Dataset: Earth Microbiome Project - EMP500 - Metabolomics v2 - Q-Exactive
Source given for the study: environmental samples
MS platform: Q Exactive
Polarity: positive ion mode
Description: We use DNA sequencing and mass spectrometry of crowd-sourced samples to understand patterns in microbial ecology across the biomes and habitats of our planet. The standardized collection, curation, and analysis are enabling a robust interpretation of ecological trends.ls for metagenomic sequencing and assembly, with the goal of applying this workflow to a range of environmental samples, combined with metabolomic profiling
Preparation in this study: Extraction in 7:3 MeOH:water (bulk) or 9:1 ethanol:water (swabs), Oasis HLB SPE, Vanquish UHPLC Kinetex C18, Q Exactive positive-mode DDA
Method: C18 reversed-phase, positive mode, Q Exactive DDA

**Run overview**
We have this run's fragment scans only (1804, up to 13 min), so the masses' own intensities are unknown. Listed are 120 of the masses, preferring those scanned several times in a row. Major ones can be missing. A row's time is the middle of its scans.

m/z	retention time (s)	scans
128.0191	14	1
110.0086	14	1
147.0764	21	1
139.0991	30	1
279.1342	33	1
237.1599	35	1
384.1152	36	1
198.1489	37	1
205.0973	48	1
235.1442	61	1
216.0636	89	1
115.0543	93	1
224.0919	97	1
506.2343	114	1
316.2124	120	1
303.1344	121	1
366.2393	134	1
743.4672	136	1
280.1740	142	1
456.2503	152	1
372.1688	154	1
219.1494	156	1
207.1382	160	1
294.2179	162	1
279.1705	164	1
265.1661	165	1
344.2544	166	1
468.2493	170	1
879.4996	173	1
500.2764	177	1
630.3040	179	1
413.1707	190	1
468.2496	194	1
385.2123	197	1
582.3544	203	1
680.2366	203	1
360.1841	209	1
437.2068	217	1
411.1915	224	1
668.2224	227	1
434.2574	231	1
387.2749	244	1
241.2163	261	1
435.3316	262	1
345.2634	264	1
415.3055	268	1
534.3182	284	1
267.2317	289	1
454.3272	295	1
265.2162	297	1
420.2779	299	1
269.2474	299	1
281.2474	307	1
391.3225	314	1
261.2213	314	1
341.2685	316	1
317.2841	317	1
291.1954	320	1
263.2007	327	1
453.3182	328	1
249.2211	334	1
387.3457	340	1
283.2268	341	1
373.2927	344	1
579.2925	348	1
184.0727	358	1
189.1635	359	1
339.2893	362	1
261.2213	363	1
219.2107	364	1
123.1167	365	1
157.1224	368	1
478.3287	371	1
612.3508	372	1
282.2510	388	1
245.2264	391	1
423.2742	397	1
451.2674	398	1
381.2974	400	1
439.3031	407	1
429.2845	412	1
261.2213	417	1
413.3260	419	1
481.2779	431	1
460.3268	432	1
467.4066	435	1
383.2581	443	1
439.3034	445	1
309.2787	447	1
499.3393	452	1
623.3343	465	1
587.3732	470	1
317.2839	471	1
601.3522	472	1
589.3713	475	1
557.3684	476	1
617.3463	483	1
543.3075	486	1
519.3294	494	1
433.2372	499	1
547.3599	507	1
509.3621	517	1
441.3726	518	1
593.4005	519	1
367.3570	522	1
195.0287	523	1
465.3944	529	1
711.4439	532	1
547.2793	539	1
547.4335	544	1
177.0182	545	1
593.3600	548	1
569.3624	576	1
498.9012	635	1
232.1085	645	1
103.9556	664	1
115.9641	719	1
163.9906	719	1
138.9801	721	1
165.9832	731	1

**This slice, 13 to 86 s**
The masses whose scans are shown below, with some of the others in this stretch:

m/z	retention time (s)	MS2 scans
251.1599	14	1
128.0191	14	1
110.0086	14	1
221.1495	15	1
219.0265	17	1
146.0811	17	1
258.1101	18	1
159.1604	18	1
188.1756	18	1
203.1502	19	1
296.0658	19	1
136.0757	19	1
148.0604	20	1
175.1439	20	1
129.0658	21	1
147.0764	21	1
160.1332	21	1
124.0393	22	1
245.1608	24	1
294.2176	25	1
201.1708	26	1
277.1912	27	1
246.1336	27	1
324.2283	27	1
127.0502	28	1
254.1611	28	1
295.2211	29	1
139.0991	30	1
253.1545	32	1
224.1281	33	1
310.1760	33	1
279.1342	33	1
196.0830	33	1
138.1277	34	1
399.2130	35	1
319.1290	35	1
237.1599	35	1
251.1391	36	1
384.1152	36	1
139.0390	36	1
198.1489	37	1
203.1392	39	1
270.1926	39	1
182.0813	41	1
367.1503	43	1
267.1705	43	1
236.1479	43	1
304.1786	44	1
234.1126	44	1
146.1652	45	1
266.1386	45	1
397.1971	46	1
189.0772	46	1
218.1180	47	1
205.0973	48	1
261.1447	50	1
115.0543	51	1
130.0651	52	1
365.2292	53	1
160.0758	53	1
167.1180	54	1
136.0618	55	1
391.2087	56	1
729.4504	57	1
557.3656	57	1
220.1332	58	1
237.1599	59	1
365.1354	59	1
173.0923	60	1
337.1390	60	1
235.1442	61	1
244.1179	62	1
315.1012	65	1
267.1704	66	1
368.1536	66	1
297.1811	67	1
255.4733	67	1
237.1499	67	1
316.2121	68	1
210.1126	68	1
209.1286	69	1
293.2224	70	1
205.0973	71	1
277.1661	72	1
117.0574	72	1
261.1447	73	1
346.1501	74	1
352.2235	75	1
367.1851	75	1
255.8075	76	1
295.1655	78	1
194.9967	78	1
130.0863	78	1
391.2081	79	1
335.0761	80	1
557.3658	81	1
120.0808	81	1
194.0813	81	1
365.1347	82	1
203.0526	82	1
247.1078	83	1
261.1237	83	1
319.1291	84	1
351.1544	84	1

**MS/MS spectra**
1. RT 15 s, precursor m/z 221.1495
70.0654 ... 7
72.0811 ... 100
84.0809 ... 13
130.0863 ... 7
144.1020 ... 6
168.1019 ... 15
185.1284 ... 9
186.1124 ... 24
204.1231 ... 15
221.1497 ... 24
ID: Likely formula C9H20N2O4 ([M+H]+, ion C9H21N2O4+). (p = 0.99).
Structure candidates for C9H20N2O4 [M+H]+, most likely first: NCCCCNCC(=O)C(O)C(O)CO (in silico), p=18%; 2-(4-aminobutylamino)oxane-3,4,5-triol, NCCCCNC1OCC(O)C(O)C1O, p=7%; other, p=75%
Peaks: 70.0654 = C4H8N+; 72.0811 = C4H10N+; 84.0809 = C5H10N+; 130.0863 = C6H12NO2+ (C3H9NO2 lost); 144.1020 = C7H14NO2+ (C2H7NO2 lost); 168.1019 = C9H14NO2+ (2 H2O + NH3 lost); 185.1284 = C9H17N2O2+ (2 H2O lost); 186.1124 = C9H16NO3+ (H2O + NH3 lost); 204.1231 = C9H18NO4+ (NH3 lost); 221.1497 = precursor

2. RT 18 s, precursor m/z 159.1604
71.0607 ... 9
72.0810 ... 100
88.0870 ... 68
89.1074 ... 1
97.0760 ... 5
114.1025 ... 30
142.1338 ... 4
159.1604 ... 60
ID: Likely formula C7H18N4 ([M+H]+, ion C7H19N4+). (p = 0.98). Class: Organonitrogen compounds.
Structure candidates for C7H18N4 [M+H]+, most likely first: CN(C)C(=N)NCCCCN (in silico), p=20%; CCNC(=N)NCCCCN, p=7%; other, p=73%
Peaks: 71.0607 = C3H7N2+ (C4H12N2 lost); 72.0810 = C4H10N+ (C3H9N3 lost); 88.0870 = C3H10N3+ (C4H9N lost); 114.1025 = C5H12N3+ (C2H7N lost); 142.1338 = C7H16N3+ (NH3 lost); 159.1604 = precursor

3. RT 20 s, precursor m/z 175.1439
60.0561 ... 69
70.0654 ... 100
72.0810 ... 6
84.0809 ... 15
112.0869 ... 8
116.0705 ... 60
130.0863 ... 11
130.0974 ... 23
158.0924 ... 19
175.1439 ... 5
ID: Composition C8H19N2O2+; not identified further. (p = 1.00).
Peaks: 70.0654 = C4H8N+; 72.0810 = C4H10N+; 84.0809 = C5H10N+ (C3H9NO2 lost); 116.0705 = C5H10NO2+ (C3H9N lost); 130.0863 = C6H12NO2+ (C2H7N lost); 175.1439 = precursor

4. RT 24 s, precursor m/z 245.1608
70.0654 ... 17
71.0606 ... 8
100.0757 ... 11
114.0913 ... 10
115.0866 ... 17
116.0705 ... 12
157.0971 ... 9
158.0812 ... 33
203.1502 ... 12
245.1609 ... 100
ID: Likely formula C10H20N4O3 ([M+H]+, ion C10H21N4O3+). (p = 0.96).
Structure candidates for C10H20N4O3 [M+H]+, most likely first: CC(=O)NC(CCCNC(=N)N(C)C)C(=O)O (in silico), p=10%; CN=C(NC)NCCCC(NC(C)=O)C(=O)O (in silico), p=4%; other, p=86%
Peaks: 70.0654 = C4H8N+; 71.0606 = C3H7N2+; 100.0757 = C5H10NO+; 114.0913 = C6H12NO+; 115.0866 = C5H11N2O+; 116.0705 = C5H10NO2+; 157.0971 = C7H13N2O2+ (C3H8N2O lost); 158.0812 = C7H12NO3+ (C3H9N3 lost); 203.1502 = C8H19N4O2+ (C2H2O lost); 245.1609 = precursor

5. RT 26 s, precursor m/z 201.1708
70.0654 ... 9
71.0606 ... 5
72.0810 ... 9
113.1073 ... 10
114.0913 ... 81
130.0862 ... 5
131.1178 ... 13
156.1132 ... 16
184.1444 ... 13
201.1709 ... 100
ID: Likely formula C9H20N4O ([M+H]+, ion C9H21N4O+). (p = 0.95).
Structure candidates for C9H20N4O [M+H]+, most likely first: CC(=O)NCCCCNC(=N)N(C)C (in silico), p=7%; CCNC(=N)NCCCCNC(C)=O (in silico), p=5%; other, p=88%
Peaks: 70.0654 = C4H8N+; 71.0606 = C3H7N2+; 72.0810 = C4H10N+; 113.1073 = C6H13N2+ (C3H8N2O lost); 114.0913 = C6H12NO+ (C3H9N3 lost); 131.1178 = C6H15N2O+ (C3H6N2 lost); 156.1132 = C7H14N3O+ (C2H7N lost); 184.1444 = C9H18N3O+ (NH3 lost); 201.1709 = precursor

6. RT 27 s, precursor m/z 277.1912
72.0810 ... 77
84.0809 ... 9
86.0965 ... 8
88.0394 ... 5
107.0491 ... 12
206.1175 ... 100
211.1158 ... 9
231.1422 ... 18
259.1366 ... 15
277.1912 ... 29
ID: Composition C16H25N2O2+; not identified further. (p = 0.94).
Peaks: 72.0810 = C4H10N+; 84.0809 = C5H10N+; 86.0965 = C5H12N+; 88.0394 = C3H6NO2+; 107.0491 = C7H7O+; 206.1175 = C12H16NO2+ (C4H9N lost); 277.1912 = precursor

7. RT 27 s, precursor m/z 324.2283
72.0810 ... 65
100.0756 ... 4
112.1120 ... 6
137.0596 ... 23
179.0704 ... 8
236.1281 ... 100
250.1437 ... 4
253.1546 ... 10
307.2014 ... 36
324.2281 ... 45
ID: Likely formula C17H29N3O3 ([M+H]+, ion C17H30N3O3+). (p = 0.99).
Structure candidates for C17H29N3O3 [M+H]+, most likely first: COc1cc(CCC(=O)NCCCNCCCCN)ccc1O (in silico), p=19%; COc1cc(CCC(=O)NCCCCNCCCN)ccc1O (in silico), p=3%; other, p=78%
Peaks: 72.0810 = C4H10N+; 100.0756 = C5H10NO+; 112.1120 = C7H14N+; 137.0596 = C8H9O2+; 179.0704 = C10H11O3+; 236.1281 = C13H18NO3+ (C4H12N2 lost); 250.1437 = C14H20NO3+ (C3H10N2 lost); 253.1546 = C13H21N2O3+ (C4H9N lost); 307.2014 = C17H27N2O3+ (NH3 lost); 324.2281 = precursor

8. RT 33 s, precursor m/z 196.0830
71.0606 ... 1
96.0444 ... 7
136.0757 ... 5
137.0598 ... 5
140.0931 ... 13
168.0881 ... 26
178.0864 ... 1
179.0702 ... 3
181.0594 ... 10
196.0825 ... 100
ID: Likely formula C7H9N5O2 ([M+H]+, ion C7H10N5O2+). (p = 0.82).
Structure candidates for C7H9N5O2 [M+H]+, most likely first: Cn1c(=O)[nH]c(=N)c2[nH]c(=O)n(C)c21, p=14%; Cn1c(=O)[nH]c2c([nH]c(=O)n2C)c1=N, p=8%; CN(C)c1nc2[nH]c(=O)[nH]c2c(=O)[nH]1 (in silico), p=5%; other, p=73%
Peaks: 96.0444 = C5H6NO+; 140.0931 = C5H10N5+ (C2O2 lost); 168.0881 = C6H10N5O+ (CO lost); 181.0594 = C6H7N5O2+•; 196.0825 = precursor

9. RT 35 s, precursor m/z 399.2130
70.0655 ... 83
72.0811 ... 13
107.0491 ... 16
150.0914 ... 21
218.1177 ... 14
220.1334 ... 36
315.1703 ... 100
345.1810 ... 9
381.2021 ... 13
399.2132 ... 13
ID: Tentative composition C19H31N2O7+. (p = 0.54).
Peaks: 70.0655 = C4H8N+; 72.0811 = C4H10N+; 107.0491 = C7H7O+; 150.0914 = C9H12NO+; 218.1177 = C13H16NO2+; 220.1334 = C13H18NO2+; 315.1703 = C18H23N2O3+; 345.1810 = C19H25N2O4+ (3 H2O lost); 381.2021 = C19H29N2O6+ (H2O lost); 399.2132 = precursor

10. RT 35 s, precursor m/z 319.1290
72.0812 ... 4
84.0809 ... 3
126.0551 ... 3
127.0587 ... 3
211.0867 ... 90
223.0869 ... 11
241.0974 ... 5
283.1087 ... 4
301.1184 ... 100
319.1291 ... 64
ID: Likely formula C16H18N2O5 ([M+H]+, ion C16H19N2O5+). (p = 0.79).
Structure candidates for C16H18N2O5 [M+H]+, most likely first: 1-(9H-pyrido[3,4-b]indol-1-yl)pentane-1,2,3,4,5-pentol, OCC(O)C(O)C(O)C(O)c1nccc2c1[nH]c1ccccc12 (in silico), p=11%; OCc1cc2c([nH]c3ccccc32)c(C(O)C(O)C(O)CO)n1, p=6%; 1-(1H-perimidin-2-yl)pentane-1,2,3,4,5-pentol, OCC(O)C(O)C(O)C(O)C1=Nc2cccc3cccc(c23)N1, p=4%; other, p=79%
Peaks: 211.0867 = C13H11N2O+; 223.0869 = C14H11N2O+; 241.0974 = C14H13N2O2+ (C2H6O3 lost); 283.1087 = C16H15N2O3+ (2 H2O lost); 301.1184 = C16H17N2O4+ (H2O lost); 319.1291 = precursor

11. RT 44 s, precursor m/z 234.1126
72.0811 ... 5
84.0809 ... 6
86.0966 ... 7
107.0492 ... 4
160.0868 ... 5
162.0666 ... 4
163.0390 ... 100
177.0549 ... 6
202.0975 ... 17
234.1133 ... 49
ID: Composition C13H16NO3+; not identified further. (p = 0.98).
Peaks: 72.0811 = C4H10N+; 84.0809 = C5H10N+; 86.0966 = C5H12N+; 107.0492 = C7H7O+; 163.0390 = C9H7O3+ (C4H9N lost); 177.0549 = C10H9O3+ (C3H7N lost); 234.1133 = precursor

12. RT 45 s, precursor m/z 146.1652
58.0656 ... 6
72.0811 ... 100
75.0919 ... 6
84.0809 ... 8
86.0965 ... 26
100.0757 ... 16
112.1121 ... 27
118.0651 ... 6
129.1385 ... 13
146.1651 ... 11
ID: C7H19N3, seen as [M+H]+; assigned to spermidine, NCCCCNCCCN. (p = 0.96). Class: Organonitrogen compounds.
Structure candidates for C7H19N3 [M+H]+, most likely first: spermidine, NCCCCNCCCN, p=96%; other, p=4%
Peaks: 58.0656 = C3H8N+ (C4H12N2 lost); 72.0811 = C4H10N+ (piece *CCCCN); 75.0919 = C3H11N2+ (C4H9N lost); 86.0965 = C5H12N+ (C2H8N2 lost); 129.1385 = C7H17N2+ (NH3 lost); 146.1651 = precursor

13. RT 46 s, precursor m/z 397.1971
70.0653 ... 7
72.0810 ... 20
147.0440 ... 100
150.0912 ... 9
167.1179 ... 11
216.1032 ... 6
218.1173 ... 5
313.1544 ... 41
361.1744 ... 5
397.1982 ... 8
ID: Likely formula C19H28N2O7 ([M+H]+, ion C19H29N2O7+). (p = 0.92).
Structure candidates for C19H28N2O7 [M+H]+, most likely first: O=C(C=Cc1ccc(O)cc1)NCCCCNCC(=O)C(O)C(O)C(O)CO (in silico), p=22%; other, p=78%
Peaks: 70.0653 = C4H8N+; 72.0810 = C4H10N+; 147.0440 = C9H7O2+; 150.0912 = C9H12NO+; 167.1179 = C9H15N2O+; 218.1173 = C13H16NO2+; 313.1544 = C18H21N2O3+; 397.1982 = precursor

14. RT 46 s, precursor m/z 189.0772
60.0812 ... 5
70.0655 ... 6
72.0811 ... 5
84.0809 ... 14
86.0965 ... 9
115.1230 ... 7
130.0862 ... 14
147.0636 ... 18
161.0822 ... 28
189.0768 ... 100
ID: Losses from the precursor: CO to 161.0822. By mass alone: 161.0822 C8H9N4+, 86.0965 C5H12N+, 84.0809 C5H10N+, 72.0811 C4H10N+, 70.0655 C4H8N+, 60.0812 C3H10N+. Possible markers: 86.0965 (leucine or isoleucine immonium), 84.0809 (lysine or pipecolate immonium), 70.0655 (proline immonium). No formula scored well. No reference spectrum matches.

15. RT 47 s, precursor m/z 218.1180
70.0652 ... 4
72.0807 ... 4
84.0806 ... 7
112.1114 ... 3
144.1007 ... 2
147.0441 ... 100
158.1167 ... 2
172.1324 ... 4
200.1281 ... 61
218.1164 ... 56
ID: Tentative composition C13H16NO2+. This ion alone may not settle the call. (p = 0.52).
Peaks: 72.0807 = C4H10N+; 84.0806 = C5H10N+; 147.0441 = C9H7O2+ (C4H9N lost); 218.1164 = precursor

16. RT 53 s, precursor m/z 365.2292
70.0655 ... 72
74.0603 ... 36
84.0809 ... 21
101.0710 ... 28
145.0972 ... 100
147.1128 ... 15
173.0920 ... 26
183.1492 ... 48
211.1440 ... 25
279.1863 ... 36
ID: By mass alone: 173.0920 C7H13N2O3+, 147.1128 C6H15N2O2+, 145.0972 C6H13N2O2+, 101.0710 C4H9N2O+, 84.0809 C5H10N+, 74.0603 C3H8NO+, 70.0655 C4H8N+. Possible markers: 84.0809 (lysine or pipecolate immonium), 70.0655 (proline immonium). Ranked ion formulas (unconfirmed): C17H29N6O3+, score 0.16. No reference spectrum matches.

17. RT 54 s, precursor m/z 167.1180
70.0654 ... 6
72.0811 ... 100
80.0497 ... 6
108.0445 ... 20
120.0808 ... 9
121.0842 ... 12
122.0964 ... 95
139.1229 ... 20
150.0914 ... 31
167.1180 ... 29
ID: Composition C9H15N2O+; not identified further. (p = 0.98).
Structure candidates for C9H14N2O [M+H]+, most likely first: NCCCCn1cccc1C=O (in silico), p=12%; NCCCCc1ccc(C=O)[nH]1 (in silico), p=4%; other, p=84%
Peaks: 70.0654 = C4H8N+ (C5H7NO lost); 72.0811 = C4H10N+ (C5H5NO lost); 80.0497 = C5H6N+ (C4H9NO lost); 108.0445 = C6H6NO+ (C3H9N lost); 120.0808 = C8H10N+ (CH5NO lost); 122.0964 = C8H12N+ (CH3NO lost); 139.1229 = C8H15N2+ (CO lost); 150.0914 = C9H12NO+ (NH3 lost); 167.1180 = precursor

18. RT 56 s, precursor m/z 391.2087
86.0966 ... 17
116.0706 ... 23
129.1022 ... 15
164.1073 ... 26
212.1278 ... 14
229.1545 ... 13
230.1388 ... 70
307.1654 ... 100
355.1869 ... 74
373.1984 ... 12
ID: Likely formula C17H30N2O8 ([M+H]+, ion C17H31N2O8+). (p = 0.96). Class: Carboxylic acids and derivatives.
Structure candidates for C17H30N2O8 [M+H]+, most likely first: CC(C)CC(NCC(=O)C(O)C(O)C(O)CO)C(=O)N1CCCC1C(=O)O (in silico), p=15%; other, p=85%
Peaks: 86.0966 = C5H12N+; 116.0706 = C5H10NO2+; 129.1022 = C6H13N2O+; 164.1073 = C10H14NO+; 212.1278 = C11H18NO3+; 229.1545 = C11H21N2O3+; 230.1388 = C11H20NO4+; 307.1654 = C16H23N2O4+; 355.1869 = C17H27N2O6+ (2 H2O lost)

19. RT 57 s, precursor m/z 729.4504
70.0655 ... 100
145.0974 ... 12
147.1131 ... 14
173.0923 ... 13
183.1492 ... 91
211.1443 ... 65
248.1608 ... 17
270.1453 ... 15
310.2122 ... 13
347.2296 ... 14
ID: By mass alone: 173.0923 C7H13N2O3+, 147.1131 C6H15N2O2+, 145.0974 C6H13N2O2+, 70.0655 C4H8N+. Possible markers: 70.0655 (proline immonium). Ranked ion formulas (unconfirmed): C33H61N8O10+, score 0.10. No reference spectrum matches.

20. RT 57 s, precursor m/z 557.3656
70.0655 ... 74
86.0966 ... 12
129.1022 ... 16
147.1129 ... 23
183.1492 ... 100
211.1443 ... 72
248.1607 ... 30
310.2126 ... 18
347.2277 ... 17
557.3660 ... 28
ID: Likely formula C26H48N6O7 ([M+H]+, ion C26H49N6O7+). (p = 0.99). Class: Polypeptides.
Structure candidates for C26H48N6O7 [M+H]+, most likely first: CCC(C)C(NC(=O)C1CCCN1)C(=O)NC(C(=O)NC(C(=O)NC(CCCCN)C(=O)O)C(C)O)C(C)C (in silico), p=17%; other, p=83%
Peaks: 70.0655 = C4H8N+; 86.0966 = C5H12N+; 129.1022 = C6H13N2O+; 147.1129 = C6H15N2O2+; 183.1492 = C10H19N2O+; 211.1443 = C11H19N2O2+; 248.1607 = C10H22N3O4+; 310.2126 = C16H28N3O3+; 557.3660 = precursor

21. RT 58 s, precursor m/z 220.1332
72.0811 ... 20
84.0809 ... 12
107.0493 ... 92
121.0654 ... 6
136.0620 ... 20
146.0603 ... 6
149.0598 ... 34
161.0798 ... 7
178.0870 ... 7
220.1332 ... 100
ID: Composition C13H18NO2+; not identified further. (p = 0.99).
Peaks: 72.0811 = C4H10N+; 84.0809 = C5H10N+; 107.0493 = C7H7O+; 121.0654 = C8H9O+ (C5H9NO lost); 146.0603 = C9H8NO+ (C4H10O lost); 149.0598 = C9H9O2+ (C4H9N lost); 178.0870 = C10H12NO2+ (C3H6 lost); 220.1332 = precursor

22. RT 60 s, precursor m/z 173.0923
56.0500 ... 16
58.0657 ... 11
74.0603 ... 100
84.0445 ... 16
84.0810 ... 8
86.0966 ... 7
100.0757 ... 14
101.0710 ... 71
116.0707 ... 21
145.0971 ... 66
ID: Composition C7H13N2O3+; not identified further. (p = 1.00).
Peaks: 56.0500 = C3H6N+; 58.0657 = C3H8N+; 74.0603 = C3H8NO+ (C4H5NO2 lost); 84.0445 = C4H6NO+ (C3H7NO2 lost); 84.0810 = C5H10N+ (C2H3NO3 lost); 86.0966 = C5H12N+ (C2HNO3 lost); 100.0757 = C5H10NO+ (C2H3NO2 lost); 101.0710 = C4H9N2O+ (C3H4O2 lost); 116.0707 = C5H10NO2+ (C2H3NO lost); 145.0971 = C6H13N2O2+ (CO lost)

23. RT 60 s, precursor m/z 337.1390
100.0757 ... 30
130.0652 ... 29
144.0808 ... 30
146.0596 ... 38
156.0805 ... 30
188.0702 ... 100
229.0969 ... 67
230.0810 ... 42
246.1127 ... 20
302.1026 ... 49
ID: Likely formula C16H20N2O6 ([M+H]+, ion C16H21N2O6+). (p = 0.96).
Structure candidates for C16H20N2O6 [M+H]+, most likely first: NC(Cc1cn(C2OCC(O)C(O)C2O)c2ccccc12)C(=O)O, p=8%; NC(Cc1c(C2OCC(O)C(O)C2O)[nH]c2ccccc12)C(=O)O, p=8%; NC(Cc1cn(C2OC(CO)C(O)C2O)c2ccccc12)C(=O)O (in silico), p=5%; O=C(O)C1Cc2c([nH]c3ccccc23)C(C(O)C(O)C(O)CO)N1, p=5%; other, p=74%
Peaks: 100.0757 = C5H10NO+; 130.0652 = C9H8N+; 144.0808 = C10H10N+; 146.0596 = C9H8NO+; 156.0805 = C11H10N+; 188.0702 = C11H10NO2+; 229.0969 = C13H13N2O2+; 230.0810 = C13H12NO3+; 246.1127 = C14H16NO3+ (C2H5NO3 lost); 302.1026 = C16H16NO5+ (H2O + NH3 lost)

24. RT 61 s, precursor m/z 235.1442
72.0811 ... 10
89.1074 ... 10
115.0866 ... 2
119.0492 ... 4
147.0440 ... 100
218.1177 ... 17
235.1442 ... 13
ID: Composition C13H19N2O2+; not identified further. (p = 1.00).
Peaks: 72.0811 = C4H10N+; 89.1074 = C4H13N2+; 147.0440 = C9H7O2+ (C4H12N2 lost); 218.1177 = C13H16NO2+ (NH3 lost); 235.1442 = precursor

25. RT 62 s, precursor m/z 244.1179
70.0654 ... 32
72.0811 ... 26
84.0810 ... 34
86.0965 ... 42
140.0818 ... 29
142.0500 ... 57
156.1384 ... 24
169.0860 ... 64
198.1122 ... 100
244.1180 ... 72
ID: Likely formula C11H17NO5 ([M+H]+, ion C11H18NO5+). (p = 0.78).
Peaks: 70.0654 = C4H8N+; 72.0811 = C4H10N+; 84.0810 = C5H10N+; 86.0965 = C5H12N+; 142.0500 = C6H8NO3+; 156.1384 = C9H18NO+ (C2O4 lost); 169.0860 = C9H13O3+ (C2H5NO2 lost); 198.1122 = C10H16NO3+ (CH2O2 lost); 244.1180 = precursor

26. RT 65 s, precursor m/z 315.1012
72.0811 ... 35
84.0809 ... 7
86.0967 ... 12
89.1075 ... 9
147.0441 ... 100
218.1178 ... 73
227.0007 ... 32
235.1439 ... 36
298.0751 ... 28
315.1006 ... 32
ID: Likely formula C13H18N2O5S ([M+H]+, ion C13H19N2O5S+). (p = 0.97).
Structure candidates for C13H18N2O5S [M+H]+, most likely first: NCCCCNC(=O)C=Cc1ccc(OS(=O)(=O)O)cc1 (in silico), p=21%; other, p=79%
Peaks: 72.0811 = C4H10N+; 84.0809 = C5H10N+; 86.0967 = C5H12N+; 89.1075 = C4H13N2+; 147.0441 = C9H7O2+; 218.1178 = C13H16NO2+ (H3NO3S lost); 227.0007 = C9H7O5S+ (C4H12N2 lost); 235.1439 = C13H19N2O2+ (SO3 lost); 298.0751 = C13H16NO5S+ (NH3 lost); 315.1006 = precursor

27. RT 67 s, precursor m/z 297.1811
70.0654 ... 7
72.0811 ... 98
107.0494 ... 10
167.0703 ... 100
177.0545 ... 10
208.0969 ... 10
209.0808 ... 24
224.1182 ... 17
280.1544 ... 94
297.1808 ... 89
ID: Likely formula C15H24N2O4 ([M+H]+, ion C15H25N2O4+). (p = 0.98).
Structure candidates for C15H24N2O4 [M+H]+, most likely first: COc1cc(CCC(=O)NCCCCN)cc(OC)c1O (in silico), p=16%; other, p=84%
Peaks: 70.0654 = C4H8N+; 72.0811 = C4H10N+; 107.0494 = C7H7O+; 167.0703 = C9H11O3+; 208.0969 = C11H14NO3+ (C4H11NO lost); 209.0808 = C11H13O4+ (C4H12N2 lost); 280.1544 = C15H22NO4+ (NH3 lost); 297.1808 = precursor

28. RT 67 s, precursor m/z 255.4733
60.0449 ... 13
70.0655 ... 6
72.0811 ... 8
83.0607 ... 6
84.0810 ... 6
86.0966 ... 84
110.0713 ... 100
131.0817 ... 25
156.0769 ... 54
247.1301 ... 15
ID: No formula scored well. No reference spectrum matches.

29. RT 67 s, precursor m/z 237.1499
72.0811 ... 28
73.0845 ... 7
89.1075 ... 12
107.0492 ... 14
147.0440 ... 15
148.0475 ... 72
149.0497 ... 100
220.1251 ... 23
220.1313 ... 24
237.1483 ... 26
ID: By mass alone: 107.0492 C7H7O+, 72.0811 C4H10N+. No formula scored well. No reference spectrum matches.

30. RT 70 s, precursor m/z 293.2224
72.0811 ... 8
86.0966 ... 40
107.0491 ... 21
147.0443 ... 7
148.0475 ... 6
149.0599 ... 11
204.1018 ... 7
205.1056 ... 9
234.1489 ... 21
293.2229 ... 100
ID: Tentative composition C17H29N2O2+. (p = 0.56).
Peaks: 72.0811 = C4H10N+; 86.0966 = C5H12N+; 107.0491 = C7H7O+; 147.0443 = C9H7O2+; 149.0599 = C9H9O2+; 234.1489 = C14H20NO2+ (C3H9N lost); 293.2229 = precursor

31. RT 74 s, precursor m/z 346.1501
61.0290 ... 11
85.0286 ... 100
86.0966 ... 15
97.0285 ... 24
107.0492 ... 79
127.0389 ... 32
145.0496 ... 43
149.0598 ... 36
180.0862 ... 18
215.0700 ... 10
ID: Tentatively O=C(O)CCc1ccc(OC2OC(CO)C(O)C(O)C2O)cc1 or a related isomer (C15H20O8, [M+NH4]+). (p = 0.57).
Peaks: 61.0290 = C2H5O2+; 85.0286 = C4H5O2+; 97.0285 = C5H5O2+; 107.0492 = C7H7O+; 127.0389 = C6H7O3+; 145.0496 = C6H9O4+; 149.0598 = C9H9O2+; 180.0862 = C6H14NO5+; 215.0700 = C13H11O3+

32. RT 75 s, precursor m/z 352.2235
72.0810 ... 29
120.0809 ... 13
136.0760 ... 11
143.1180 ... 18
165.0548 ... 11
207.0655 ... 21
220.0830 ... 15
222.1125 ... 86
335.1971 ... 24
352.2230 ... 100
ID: Likely formula C18H29N3O4 ([M+H]+, ion C18H30N3O4+). (p = 0.96).
Structure candidates for C18H29N3O4 [M+H]+, most likely first: COc1cc(C=CC(=O)NCCCCNCCCN)cc(OC)c1O, p=8%; COc1cc(C=CC(=O)NCCCNCCCCN)cc(OC)c1O (in silico), p=5%; CC(=O)NCCCCNCCCNC(=O)CCc1ccc(O)c(O)c1 (in silico), p=4%; other, p=83%
Peaks: 72.0810 = C4H10N+; 120.0809 = C8H10N+; 136.0760 = C8H10NO+; 143.1180 = C7H15N2O+; 165.0548 = C9H9O3+; 207.0655 = C11H11O4+; 222.1125 = C12H16NO3+; 335.1971 = C18H27N2O4+ (NH3 lost); 352.2230 = precursor

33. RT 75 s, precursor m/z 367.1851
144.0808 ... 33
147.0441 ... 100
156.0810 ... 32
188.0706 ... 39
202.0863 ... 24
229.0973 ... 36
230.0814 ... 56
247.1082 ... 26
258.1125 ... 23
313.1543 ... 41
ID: Losses from the precursor: 3 H2O to 313.1543. By mass alone: 156.0810 C11H10N+, 144.0808 C10H10N+. No formula scored well. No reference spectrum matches.

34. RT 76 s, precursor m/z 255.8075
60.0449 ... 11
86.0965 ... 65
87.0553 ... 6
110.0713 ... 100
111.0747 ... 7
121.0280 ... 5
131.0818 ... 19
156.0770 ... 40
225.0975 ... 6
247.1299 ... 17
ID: No formula scored well. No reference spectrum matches.

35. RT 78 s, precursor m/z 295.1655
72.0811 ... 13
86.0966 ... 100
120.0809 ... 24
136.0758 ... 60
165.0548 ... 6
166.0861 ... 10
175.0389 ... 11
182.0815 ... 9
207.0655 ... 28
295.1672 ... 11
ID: [M+H]+ of C15H22N2O4: H-Leu-Tyr-OH, CC(C)CC(N)C(=O)NC(Cc1ccc(O)cc1)C(=O)O, or an isomer much like it. (p = 0.94).
Structure candidates for C15H22N2O4 [M+H]+, most likely first: H-Leu-Tyr-OH, CC(C)CC(N)C(=O)NC(Cc1ccc(O)cc1)C(=O)O, p=45%; Ile-Tyr, CCC(C)C(N)C(=O)NC(Cc1ccc(O)cc1)C(=O)O, p=7%; other, p=48%
Peaks: 72.0811 = C4H10N+; 86.0966 = C5H12N+; 120.0809 = C8H10N+; 136.0758 = C8H10NO+; 165.0548 = C9H9O3+; 166.0861 = C9H12NO2+; 182.0815 = C9H12NO3+; 207.0655 = C11H11O4+ (C4H12N2 lost); 295.1672 = precursor

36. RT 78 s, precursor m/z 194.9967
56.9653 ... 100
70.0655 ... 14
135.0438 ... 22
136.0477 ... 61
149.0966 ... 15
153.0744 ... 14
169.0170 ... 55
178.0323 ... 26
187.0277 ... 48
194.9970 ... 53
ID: Probably not a sample metabolite as such: calcium adduct ion, CaC7H7O4+. (p = 0.65)

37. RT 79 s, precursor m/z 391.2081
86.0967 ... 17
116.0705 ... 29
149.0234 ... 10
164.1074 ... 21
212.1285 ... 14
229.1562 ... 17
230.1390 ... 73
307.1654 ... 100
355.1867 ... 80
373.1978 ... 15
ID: Likely formula C17H30N2O8 ([M+H]+, ion C17H31N2O8+). (p = 0.98).
Structure candidates for C17H30N2O8 [M+H]+, most likely first: CC(C)CC(NCC(=O)C(O)C(O)C(O)CO)C(=O)N1CCCC1C(=O)O (in silico), p=15%; other, p=85%
Peaks: 86.0967 = C5H12N+; 116.0705 = C5H10NO2+; 149.0234 = C8H5O3+; 164.1074 = C10H14NO+; 212.1285 = C11H18NO3+; 230.1390 = C11H20NO4+; 307.1654 = C16H23N2O4+; 355.1867 = C17H27N2O6+ (2 H2O lost); 373.1978 = C17H29N2O7+ (H2O lost)

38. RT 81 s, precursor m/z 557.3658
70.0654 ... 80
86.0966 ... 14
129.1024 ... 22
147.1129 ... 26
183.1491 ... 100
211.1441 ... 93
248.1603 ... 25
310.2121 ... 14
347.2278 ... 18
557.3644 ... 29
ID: Likely formula C26H48N6O7 ([M+H]+, ion C26H49N6O7+). (p = 0.99). Class: Polypeptides.
Structure candidates for C26H48N6O7 [M+H]+, most likely first: CCC(C)C(NC(=O)C1CCCN1)C(=O)NC(C(=O)NC(C(=O)NC(CCCCN)C(=O)O)C(C)O)C(C)C (in silico), p=17%; other, p=83%
Peaks: 70.0654 = C4H8N+; 86.0966 = C5H12N+; 129.1024 = C6H13N2O+; 147.1129 = C6H15N2O2+; 183.1491 = C10H19N2O+; 211.1441 = C11H19N2O2+; 248.1603 = C10H22N3O4+; 310.2121 = C16H28N3O3+; 347.2278 = C15H31N4O5+; 557.3644 = precursor

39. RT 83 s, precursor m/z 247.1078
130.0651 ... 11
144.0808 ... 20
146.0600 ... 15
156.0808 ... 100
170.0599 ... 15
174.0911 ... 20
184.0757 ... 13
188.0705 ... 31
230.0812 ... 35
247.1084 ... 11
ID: Composition C13H15N2O3+; not identified further. (p = 1.00).
Peaks: 130.0651 = C9H8N+; 144.0808 = C10H10N+; 146.0600 = C9H8NO+; 156.0808 = C11H10N+ (C2H5NO3 lost); 170.0599 = C11H8NO+ (C2H7NO2 lost); 174.0911 = C11H12NO+ (C2H3NO2 lost); 184.0757 = C12H10NO+ (CH5NO2 lost); 188.0705 = C11H10NO2+ (C2H5NO lost); 230.0812 = C13H12NO3+ (NH3 lost); 247.1084 = precursor

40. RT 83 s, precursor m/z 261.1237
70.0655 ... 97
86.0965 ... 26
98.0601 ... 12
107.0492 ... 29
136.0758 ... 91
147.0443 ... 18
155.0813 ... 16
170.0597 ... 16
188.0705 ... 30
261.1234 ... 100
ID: Formula C14H16N2O3, ion [M+H]+. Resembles cyclo(tyrosyl-prolyl) (O=C1C(Cc2ccc(O)cc2)N=C(O)C2CCCN12) but not peak for peak; possibly an isomer.
Peaks: 70.0655 = C4H8N+; 98.0601 = C5H8NO+; 107.0492 = C7H7O+; 136.0758 = C8H10NO+; 147.0443 = C9H7O2+; 155.0813 = C7H11N2O2+; 261.1234 = precursor

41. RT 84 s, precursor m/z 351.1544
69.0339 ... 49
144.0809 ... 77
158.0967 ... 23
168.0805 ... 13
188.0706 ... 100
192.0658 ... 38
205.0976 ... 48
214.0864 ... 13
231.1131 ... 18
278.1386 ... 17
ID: Formula C17H22N2O6 ([M+H]+), rings plus double bonds: 8. No structure assigned.
Peaks: 69.0339 = C4H5O+; 144.0809 = C10H10N+; 158.0967 = C11H12N+; 168.0805 = C12H10N+; 188.0706 = C11H10NO2+; 192.0658 = C10H10NO3+; 205.0976 = C11H13N2O2+; 214.0864 = C13H12NO2+; 231.1131 = C13H15N2O2+; 278.1386 = C15H20NO4+ (C2H3NO2 lost)

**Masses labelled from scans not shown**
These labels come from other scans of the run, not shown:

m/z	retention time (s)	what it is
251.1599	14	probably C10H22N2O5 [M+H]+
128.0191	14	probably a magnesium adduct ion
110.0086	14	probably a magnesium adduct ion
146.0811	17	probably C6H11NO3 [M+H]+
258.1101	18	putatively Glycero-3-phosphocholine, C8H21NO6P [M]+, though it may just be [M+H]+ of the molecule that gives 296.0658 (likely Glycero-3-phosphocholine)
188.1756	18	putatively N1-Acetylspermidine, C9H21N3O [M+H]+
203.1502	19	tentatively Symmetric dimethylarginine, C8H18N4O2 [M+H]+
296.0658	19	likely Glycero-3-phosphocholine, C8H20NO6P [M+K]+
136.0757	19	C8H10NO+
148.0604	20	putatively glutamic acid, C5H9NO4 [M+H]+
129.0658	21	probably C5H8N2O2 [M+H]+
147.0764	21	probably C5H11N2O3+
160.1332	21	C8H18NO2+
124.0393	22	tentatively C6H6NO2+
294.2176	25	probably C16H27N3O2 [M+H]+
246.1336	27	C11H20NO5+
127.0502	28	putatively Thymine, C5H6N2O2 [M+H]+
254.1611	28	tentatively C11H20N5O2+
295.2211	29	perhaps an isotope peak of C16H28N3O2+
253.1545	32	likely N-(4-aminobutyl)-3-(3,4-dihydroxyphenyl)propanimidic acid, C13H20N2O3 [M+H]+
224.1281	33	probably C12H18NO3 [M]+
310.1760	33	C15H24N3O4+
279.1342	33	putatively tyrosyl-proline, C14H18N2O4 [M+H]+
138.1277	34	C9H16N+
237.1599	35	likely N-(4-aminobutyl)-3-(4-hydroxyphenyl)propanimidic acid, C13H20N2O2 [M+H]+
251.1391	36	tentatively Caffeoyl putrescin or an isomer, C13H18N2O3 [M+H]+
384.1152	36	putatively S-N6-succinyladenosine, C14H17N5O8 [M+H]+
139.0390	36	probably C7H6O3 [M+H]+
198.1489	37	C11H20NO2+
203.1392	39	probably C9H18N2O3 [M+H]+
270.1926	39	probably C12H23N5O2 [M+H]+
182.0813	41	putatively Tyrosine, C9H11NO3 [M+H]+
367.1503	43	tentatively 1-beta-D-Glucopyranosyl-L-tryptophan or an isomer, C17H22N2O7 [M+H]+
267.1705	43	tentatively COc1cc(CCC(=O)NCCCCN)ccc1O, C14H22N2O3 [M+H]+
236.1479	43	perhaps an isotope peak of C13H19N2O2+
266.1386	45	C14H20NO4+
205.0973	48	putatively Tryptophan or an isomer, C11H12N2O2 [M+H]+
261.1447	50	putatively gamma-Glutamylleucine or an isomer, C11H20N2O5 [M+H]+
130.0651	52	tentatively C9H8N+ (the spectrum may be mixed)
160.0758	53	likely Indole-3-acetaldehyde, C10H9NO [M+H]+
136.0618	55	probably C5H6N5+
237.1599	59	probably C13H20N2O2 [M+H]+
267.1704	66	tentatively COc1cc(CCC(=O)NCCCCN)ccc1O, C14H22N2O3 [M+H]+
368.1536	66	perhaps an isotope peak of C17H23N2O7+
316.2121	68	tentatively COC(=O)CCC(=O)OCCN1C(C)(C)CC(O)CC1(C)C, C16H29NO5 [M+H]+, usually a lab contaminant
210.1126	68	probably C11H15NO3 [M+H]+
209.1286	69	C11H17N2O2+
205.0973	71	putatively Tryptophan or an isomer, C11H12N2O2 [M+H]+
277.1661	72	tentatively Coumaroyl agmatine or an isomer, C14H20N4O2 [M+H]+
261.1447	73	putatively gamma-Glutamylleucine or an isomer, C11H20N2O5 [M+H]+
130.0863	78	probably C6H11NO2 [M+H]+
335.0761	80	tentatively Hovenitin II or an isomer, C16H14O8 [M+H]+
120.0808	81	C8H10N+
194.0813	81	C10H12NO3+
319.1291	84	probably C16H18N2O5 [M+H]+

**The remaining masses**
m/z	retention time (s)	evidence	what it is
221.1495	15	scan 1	probably C9H20N2O4 [M+H]+
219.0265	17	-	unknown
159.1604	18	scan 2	probably C7H18N4 [M+H]+
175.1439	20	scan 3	C8H19N2O2+
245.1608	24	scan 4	probably C10H20N4O3 [M+H]+
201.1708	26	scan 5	probably C9H20N4O [M+H]+
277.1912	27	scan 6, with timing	probably [M+H-NH3]+ of the molecule that gives 294.2176 (C16H27N3O2)
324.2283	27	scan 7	probably C17H29N3O3 [M+H]+
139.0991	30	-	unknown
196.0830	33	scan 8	probably C7H9N5O2 [M+H]+
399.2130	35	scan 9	tentatively C19H31N2O7+
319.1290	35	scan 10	probably C16H18N2O5 [M+H]+
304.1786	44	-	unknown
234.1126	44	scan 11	C13H16NO3+
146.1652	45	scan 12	spermidine, C7H19N3 [M+H]+
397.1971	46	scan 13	probably C19H28N2O7 [M+H]+
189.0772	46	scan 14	unknown
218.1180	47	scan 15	tentatively C13H16NO2+
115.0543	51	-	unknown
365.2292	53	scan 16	unknown
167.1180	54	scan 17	C9H15N2O+
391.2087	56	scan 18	probably C17H30N2O8 [M+H]+
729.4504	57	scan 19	unknown
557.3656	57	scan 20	probably C26H48N6O7 [M+H]+
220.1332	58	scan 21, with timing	probably [M+H-NH3]+ of the molecule that gives 237.1599 (C13H20N2O2)
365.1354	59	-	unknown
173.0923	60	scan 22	C7H13N2O3+
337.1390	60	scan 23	probably C16H20N2O6 [M+H]+
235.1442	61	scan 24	C13H19N2O2+
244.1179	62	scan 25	probably C11H17NO5 [M+H]+
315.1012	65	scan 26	probably C13H18N2O5S [M+H]+
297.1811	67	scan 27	probably C15H24N2O4 [M+H]+
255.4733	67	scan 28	unknown
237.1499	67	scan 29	unknown
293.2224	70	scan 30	tentatively C17H29N2O2+
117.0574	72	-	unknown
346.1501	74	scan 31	tentatively O=C(O)CCc1ccc(OC2OC(CO)C(O)C(O)C2O)cc1 or an isomer, C15H20O8 [M+NH4]+
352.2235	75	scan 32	probably C18H29N3O4 [M+H]+
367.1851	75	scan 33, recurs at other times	unknown (perhaps background, or a peak's tail)
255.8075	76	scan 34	unknown
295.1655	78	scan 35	H-Leu-Tyr-OH or an isomer, C15H22N2O4 [M+H]+
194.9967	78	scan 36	probably a calcium adduct ion
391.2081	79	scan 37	probably C17H30N2O8 [M+H]+
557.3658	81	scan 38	probably C26H48N6O7 [M+H]+
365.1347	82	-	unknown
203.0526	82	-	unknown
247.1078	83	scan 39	C13H15N2O3+
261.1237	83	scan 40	tentatively cyclo(tyrosyl-prolyl) or an isomer, C14H16N2O3 [M+H]+
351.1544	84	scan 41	probably C17H22N2O6 [M+H]+

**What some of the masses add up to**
- At 25 s, 2 masses probably come from one molecule, C16H27N3O2: 294.2176 [M+H]+ and 277.1912 [M+H-NH3]+.
- At 59 s, 2 masses probably come from one molecule, C13H20N2O2: 237.1599 [M+H]+ and 220.1332 [M+H-NH3]+.